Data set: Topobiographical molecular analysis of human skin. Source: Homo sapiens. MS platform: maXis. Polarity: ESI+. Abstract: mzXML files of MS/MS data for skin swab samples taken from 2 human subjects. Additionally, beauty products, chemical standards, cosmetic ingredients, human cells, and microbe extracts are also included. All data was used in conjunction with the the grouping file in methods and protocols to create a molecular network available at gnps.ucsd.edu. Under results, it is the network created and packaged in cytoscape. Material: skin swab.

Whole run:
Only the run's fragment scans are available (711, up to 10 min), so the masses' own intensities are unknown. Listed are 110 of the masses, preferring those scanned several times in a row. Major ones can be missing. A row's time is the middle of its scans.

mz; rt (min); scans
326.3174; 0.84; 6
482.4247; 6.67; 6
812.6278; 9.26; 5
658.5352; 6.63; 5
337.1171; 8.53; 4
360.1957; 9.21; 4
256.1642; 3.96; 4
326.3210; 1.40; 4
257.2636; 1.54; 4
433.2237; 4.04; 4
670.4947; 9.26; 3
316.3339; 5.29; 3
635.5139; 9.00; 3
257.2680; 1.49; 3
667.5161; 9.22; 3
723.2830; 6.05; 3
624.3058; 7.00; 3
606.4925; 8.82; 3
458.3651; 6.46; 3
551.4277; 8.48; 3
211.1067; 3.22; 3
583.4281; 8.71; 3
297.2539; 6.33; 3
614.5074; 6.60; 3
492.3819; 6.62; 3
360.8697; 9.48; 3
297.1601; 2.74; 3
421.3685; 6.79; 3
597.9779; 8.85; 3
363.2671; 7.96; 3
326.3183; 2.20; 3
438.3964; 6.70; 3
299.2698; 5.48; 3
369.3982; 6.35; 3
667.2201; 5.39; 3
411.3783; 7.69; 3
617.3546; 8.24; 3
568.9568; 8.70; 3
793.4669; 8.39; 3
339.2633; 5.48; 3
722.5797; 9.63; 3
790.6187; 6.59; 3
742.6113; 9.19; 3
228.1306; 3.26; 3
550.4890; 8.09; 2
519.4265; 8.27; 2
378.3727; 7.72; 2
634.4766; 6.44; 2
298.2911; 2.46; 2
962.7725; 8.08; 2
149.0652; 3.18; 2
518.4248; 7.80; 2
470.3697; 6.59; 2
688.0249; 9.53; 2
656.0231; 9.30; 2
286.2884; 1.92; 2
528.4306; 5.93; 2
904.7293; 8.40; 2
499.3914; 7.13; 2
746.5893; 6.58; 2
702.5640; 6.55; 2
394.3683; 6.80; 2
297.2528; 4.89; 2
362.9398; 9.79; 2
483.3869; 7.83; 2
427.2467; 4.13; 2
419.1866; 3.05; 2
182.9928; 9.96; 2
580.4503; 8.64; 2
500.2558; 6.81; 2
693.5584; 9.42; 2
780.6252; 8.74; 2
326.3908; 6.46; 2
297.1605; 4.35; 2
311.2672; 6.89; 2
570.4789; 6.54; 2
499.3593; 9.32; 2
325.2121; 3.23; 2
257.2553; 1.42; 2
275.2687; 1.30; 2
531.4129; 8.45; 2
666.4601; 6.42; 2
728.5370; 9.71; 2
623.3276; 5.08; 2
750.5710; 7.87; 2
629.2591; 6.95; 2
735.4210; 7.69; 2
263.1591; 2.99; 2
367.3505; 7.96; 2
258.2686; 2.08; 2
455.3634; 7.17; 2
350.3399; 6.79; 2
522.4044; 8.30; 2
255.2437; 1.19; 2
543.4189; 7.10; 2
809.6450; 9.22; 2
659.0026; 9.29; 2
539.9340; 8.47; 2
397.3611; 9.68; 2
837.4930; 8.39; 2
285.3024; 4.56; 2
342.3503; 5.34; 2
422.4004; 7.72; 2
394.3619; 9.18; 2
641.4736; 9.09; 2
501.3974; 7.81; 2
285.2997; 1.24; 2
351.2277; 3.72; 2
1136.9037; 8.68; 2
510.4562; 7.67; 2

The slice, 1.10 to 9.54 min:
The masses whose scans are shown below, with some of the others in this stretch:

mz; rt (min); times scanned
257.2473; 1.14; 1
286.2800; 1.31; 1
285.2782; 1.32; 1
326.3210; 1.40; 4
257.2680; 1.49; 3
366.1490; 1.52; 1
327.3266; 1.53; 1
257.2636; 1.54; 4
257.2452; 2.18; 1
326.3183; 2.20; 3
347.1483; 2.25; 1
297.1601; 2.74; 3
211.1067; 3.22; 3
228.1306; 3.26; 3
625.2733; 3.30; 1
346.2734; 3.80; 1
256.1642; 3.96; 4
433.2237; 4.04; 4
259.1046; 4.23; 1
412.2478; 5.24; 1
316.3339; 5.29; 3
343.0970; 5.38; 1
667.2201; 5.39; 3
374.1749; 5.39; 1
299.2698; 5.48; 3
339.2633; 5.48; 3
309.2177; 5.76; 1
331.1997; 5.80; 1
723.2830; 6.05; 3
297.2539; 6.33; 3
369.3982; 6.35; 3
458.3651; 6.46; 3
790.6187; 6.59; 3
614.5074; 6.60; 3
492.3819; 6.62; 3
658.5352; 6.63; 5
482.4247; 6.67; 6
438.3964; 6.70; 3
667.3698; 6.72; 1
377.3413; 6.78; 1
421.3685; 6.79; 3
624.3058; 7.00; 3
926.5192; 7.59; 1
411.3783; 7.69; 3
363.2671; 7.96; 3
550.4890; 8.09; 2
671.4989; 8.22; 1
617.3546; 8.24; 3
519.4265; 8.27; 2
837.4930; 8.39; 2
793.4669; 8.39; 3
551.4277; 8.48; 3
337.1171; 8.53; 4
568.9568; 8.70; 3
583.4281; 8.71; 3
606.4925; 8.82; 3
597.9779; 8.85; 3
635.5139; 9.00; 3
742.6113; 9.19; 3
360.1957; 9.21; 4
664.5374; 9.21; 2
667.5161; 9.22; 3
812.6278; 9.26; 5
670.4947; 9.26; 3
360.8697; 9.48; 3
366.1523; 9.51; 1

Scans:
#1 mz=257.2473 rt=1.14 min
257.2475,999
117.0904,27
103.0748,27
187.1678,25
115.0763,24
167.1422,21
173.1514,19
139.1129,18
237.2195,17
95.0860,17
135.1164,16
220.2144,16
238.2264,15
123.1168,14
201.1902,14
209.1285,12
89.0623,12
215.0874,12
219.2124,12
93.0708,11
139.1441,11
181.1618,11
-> Ion formula C16H33O2+; adduct and structure open.

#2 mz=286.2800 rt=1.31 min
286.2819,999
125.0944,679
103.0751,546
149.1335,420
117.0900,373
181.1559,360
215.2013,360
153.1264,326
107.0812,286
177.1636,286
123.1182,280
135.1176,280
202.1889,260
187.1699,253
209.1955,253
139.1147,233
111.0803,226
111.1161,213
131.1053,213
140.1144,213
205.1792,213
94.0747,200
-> Ion formula probably C18H37O2+. The selected precursor is its M+1 isotope peak.

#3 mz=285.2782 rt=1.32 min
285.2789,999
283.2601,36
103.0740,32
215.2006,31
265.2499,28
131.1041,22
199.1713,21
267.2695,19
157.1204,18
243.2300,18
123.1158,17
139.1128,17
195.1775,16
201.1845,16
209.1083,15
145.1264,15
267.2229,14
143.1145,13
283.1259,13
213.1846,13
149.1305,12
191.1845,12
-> Ion formula C18H37O2+; adduct and structure open.

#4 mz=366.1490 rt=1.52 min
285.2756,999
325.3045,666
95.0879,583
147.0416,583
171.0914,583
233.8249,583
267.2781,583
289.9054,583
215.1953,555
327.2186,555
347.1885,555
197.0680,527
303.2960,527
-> Ion formula probably C16H25NNaO7+. Another ion of the same compound would help confirm this.

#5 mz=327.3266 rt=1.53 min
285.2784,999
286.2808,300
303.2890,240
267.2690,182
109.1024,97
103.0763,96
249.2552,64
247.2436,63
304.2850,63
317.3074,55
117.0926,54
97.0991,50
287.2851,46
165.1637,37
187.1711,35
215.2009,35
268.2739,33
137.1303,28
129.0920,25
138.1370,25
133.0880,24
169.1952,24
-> Ion formula probably C21H43O2+. A better scan would help confirm this.
Assigned peaks:
97.0991 = C7H13+
103.0763 = C5H11O2+
109.1024 = C8H13+
249.2552 = C18H33+
267.2690 = C18H35O+ (loss of C3H8O)
285.2784 = C18H37O2+ (loss of C3H6)

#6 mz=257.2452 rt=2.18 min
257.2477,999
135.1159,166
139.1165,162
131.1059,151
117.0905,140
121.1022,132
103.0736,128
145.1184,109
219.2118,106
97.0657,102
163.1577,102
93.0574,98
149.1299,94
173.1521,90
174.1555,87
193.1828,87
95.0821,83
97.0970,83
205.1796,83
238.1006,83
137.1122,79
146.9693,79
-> Ion formula probably C16H33O2+.

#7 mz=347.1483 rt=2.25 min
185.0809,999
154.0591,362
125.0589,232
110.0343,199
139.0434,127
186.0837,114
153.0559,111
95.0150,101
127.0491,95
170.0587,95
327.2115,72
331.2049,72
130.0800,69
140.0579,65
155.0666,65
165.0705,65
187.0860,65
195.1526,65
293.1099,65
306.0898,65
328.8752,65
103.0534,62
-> Ion formula probably C19H23O6+. A better scan would help confirm this.
Assigned peaks:
103.0534 = C8H7+
125.0589 = C7H9O2+
165.0705 = C13H9+
185.0809 = C9H13O4+

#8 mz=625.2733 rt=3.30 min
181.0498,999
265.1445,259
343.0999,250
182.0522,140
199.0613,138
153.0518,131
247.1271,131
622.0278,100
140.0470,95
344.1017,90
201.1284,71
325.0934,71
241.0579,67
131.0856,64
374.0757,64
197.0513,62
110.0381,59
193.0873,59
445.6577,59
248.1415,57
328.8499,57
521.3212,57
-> Ion formula probably C38H41O8+. The call may need more than this one scan.
Assigned peaks:
131.0856 = C10H11+
181.0498 = C9H9O4+
199.0613 = C9H11O5+
201.1284 = C14H17O+
265.1445 = C15H21O4+
325.0934 = C15H17O8+

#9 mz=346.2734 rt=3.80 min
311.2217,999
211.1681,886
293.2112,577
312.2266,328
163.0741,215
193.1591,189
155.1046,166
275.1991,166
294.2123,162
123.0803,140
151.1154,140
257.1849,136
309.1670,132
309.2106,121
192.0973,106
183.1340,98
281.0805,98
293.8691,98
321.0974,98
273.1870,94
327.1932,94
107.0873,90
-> Ion formula probably C22H36NO2+.

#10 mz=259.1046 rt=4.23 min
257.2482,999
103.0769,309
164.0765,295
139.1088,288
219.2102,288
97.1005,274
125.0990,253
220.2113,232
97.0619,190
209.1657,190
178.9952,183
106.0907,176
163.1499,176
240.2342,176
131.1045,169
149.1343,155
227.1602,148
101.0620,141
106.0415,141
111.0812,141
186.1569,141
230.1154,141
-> Ion formula probably C12H16N2NaO3+. Another ion of the same compound would help confirm this. Some main peaks are unassigned, so the spectrum may be mixed.

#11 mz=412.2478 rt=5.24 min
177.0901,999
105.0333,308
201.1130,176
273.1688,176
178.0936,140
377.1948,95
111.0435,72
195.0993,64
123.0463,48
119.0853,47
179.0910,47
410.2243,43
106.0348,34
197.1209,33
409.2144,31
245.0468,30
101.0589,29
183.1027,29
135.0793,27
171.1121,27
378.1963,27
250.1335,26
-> Ion formula probably C25H34NO4+.
Assigned peaks:
105.0333 = C7H5O+
111.0435 = C6H7O2+
119.0853 = C9H11+
177.0901 = C11H13O2+
195.0993 = C11H15O3+

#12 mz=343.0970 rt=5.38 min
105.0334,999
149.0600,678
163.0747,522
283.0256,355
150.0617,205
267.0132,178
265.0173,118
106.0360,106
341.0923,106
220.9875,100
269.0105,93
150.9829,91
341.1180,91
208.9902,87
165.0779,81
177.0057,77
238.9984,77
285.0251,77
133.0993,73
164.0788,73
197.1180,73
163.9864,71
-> Reads as calcium adduct ion (CaC16H19N2O4+).

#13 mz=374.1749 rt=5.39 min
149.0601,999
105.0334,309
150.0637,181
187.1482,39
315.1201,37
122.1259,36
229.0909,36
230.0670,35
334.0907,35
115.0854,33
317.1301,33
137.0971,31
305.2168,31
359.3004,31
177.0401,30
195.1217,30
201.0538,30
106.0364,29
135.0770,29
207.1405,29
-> Ion C17H28NO8+, likely [M+NH4]+ of C17H24O8; structure open.
Assigned peaks:
105.0334 = C7H5O+
149.0601 = C9H9O2+
Ranked candidates for C17H24O8 [M+NH4]+:
O=C(O)COCCOCCOCCOCCOC(=O)c1ccccc1 0.46
none of these 0.54

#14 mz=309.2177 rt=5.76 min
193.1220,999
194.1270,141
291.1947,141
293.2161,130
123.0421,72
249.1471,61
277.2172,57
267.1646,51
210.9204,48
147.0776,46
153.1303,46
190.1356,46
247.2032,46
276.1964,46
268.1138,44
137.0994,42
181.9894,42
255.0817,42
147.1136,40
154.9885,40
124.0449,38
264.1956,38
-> Ion formula probably C17H29N2O3+. A better scan would help confirm this.
Assigned peaks:
123.0421 = C7H7O2+
147.1136 = C6H15N2O2+
193.1220 = C12H17O2+
249.1471 = C15H21O3+ (loss of C2H8N2)

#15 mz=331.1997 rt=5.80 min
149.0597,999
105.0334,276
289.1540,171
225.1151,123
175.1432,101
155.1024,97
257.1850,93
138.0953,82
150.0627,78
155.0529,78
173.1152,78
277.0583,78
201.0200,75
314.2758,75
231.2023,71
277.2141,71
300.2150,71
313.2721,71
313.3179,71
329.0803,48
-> Ion formula probably C17H28N2NaO3+. Another ion of the same compound would help confirm this.
Assigned peaks:
105.0334 = C7H5O+
149.0597 = C9H9O2+
155.1024 = C7H16NaO2+
173.1152 = C9H17O3+
289.1540 = C14H22N2NaO3+ (loss of C3H6)

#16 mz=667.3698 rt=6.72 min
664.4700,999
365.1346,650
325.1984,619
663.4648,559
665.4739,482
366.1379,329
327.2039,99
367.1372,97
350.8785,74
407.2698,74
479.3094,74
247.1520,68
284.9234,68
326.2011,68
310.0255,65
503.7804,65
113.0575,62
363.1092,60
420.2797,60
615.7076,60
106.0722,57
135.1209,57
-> Ion formula probably C30H60NaO12S+. Another ion of the same compound would help confirm this. Some main peaks are unassigned, so the spectrum may be mixed.

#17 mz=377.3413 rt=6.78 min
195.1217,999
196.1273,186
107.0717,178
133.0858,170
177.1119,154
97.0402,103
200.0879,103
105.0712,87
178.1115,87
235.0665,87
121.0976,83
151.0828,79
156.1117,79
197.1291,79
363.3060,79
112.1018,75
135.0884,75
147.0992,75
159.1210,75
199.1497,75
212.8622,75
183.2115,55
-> Ion formula probably C23H46NaO2+. Another ion of the same compound would help confirm this. Some main peaks are unassigned, so the spectrum may be mixed.

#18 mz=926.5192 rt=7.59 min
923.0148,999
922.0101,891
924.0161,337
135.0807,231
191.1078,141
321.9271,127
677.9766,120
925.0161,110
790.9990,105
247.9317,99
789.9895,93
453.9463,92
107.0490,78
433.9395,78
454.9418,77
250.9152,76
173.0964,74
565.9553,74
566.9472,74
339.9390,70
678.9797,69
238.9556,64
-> Ion formula probably C47H76NO17+. A better scan would help confirm this. Some main peaks are unassigned, so the spectrum may be mixed.

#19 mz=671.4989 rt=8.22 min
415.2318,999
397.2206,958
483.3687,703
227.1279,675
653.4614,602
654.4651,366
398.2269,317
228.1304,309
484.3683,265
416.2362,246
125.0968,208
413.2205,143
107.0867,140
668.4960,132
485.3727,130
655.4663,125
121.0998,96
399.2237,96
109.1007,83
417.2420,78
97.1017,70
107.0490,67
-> Ion formula probably C38H71O9+.

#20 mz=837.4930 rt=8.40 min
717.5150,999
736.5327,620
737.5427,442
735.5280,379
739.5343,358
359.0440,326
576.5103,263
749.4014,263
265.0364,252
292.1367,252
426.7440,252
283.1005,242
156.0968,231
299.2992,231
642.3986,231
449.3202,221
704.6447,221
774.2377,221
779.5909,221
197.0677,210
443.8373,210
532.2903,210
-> Ion formula probably C45H71O14+. The selected precursor is its M+2 isotope peak.

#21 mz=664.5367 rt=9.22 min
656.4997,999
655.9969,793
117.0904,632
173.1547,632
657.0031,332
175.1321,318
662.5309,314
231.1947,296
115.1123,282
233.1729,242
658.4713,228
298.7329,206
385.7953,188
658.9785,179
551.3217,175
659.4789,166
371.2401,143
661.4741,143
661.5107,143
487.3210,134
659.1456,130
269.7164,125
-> Ion formula probably C36H74NO9+. A better scan would help confirm this.

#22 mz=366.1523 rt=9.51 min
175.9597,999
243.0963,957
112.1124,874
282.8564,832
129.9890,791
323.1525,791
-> Ion formula probably C16H25NNaO7+. Another ion of the same compound would help confirm this.

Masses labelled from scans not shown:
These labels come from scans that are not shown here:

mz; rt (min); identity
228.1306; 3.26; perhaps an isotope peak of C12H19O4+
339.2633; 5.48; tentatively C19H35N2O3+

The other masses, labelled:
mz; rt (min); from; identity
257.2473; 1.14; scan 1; probably C16H33O2+
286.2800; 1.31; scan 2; perhaps an isotope peak of C18H37O2+
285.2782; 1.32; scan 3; probably C18H37O2+
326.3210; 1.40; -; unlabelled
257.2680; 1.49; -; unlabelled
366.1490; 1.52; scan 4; tentatively C16H25NNaO7+
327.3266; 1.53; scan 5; tentatively C21H43O2+
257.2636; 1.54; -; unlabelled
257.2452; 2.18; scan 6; tentatively C16H33O2+
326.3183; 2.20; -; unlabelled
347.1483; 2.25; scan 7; tentatively C19H23O6+
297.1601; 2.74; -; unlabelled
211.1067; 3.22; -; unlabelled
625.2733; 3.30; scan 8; tentatively C38H41O8+
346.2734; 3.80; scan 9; tentatively C22H36NO2+
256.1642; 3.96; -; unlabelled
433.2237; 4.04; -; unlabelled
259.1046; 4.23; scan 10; tentatively C12H16N2NaO3+ (the spectrum may be mixed)
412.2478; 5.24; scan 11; tentatively C25H34NO4+
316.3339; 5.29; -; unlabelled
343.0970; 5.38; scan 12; probably a calcium adduct ion
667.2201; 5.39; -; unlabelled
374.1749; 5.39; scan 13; probably C17H24O8 [M+NH4]+
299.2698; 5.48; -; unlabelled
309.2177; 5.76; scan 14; tentatively C17H29N2O3+
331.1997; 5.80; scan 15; tentatively C17H28N2NaO3+
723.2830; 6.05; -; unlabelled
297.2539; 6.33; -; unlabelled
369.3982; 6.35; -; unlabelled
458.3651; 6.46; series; probably a PEG-type polymer or detergent, in a series with steps of C2H4O
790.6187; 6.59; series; probably a PEG-type polymer or detergent, in a series with steps of C2H4O
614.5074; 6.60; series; probably a PEG-type polymer or detergent, in a series with steps of C2H4O
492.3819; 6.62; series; probably a PEG-type polymer or detergent, in a series with steps of C2H4O
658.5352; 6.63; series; probably a PEG-type polymer or detergent, in a series with steps of C2H4O
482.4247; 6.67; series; probably a PEG-type polymer or detergent, in a series with steps of C2H4O
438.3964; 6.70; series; probably a PEG-type polymer or detergent, in a series with steps of C2H4O
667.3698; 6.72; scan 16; tentatively C30H60NaO12S+ (the spectrum may be mixed)
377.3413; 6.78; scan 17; tentatively C23H46NaO2+ (the spectrum may be mixed)
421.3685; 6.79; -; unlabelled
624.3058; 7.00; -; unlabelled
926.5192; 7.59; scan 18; tentatively C47H76NO17+ (the spectrum may be mixed)
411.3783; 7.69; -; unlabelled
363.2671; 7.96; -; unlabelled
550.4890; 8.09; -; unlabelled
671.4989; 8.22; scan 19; tentatively C38H71O9+
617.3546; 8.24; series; probably a PEG-type polymer or detergent, in a series with steps of C2H4O
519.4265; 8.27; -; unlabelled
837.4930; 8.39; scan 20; perhaps an isotope peak of C45H71O14+, in a PEG-type series, so probably a contaminant
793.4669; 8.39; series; probably a PEG-type polymer or detergent, in a series with steps of C2H4O
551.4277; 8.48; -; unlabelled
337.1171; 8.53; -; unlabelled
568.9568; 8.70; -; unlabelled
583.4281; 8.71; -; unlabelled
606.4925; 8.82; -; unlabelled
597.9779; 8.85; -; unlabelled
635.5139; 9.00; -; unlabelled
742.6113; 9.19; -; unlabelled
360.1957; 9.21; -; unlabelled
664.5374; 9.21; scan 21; tentatively C36H74NO9+
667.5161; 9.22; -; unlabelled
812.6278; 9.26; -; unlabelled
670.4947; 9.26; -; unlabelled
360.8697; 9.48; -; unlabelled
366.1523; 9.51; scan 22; tentatively C16H25NNaO7+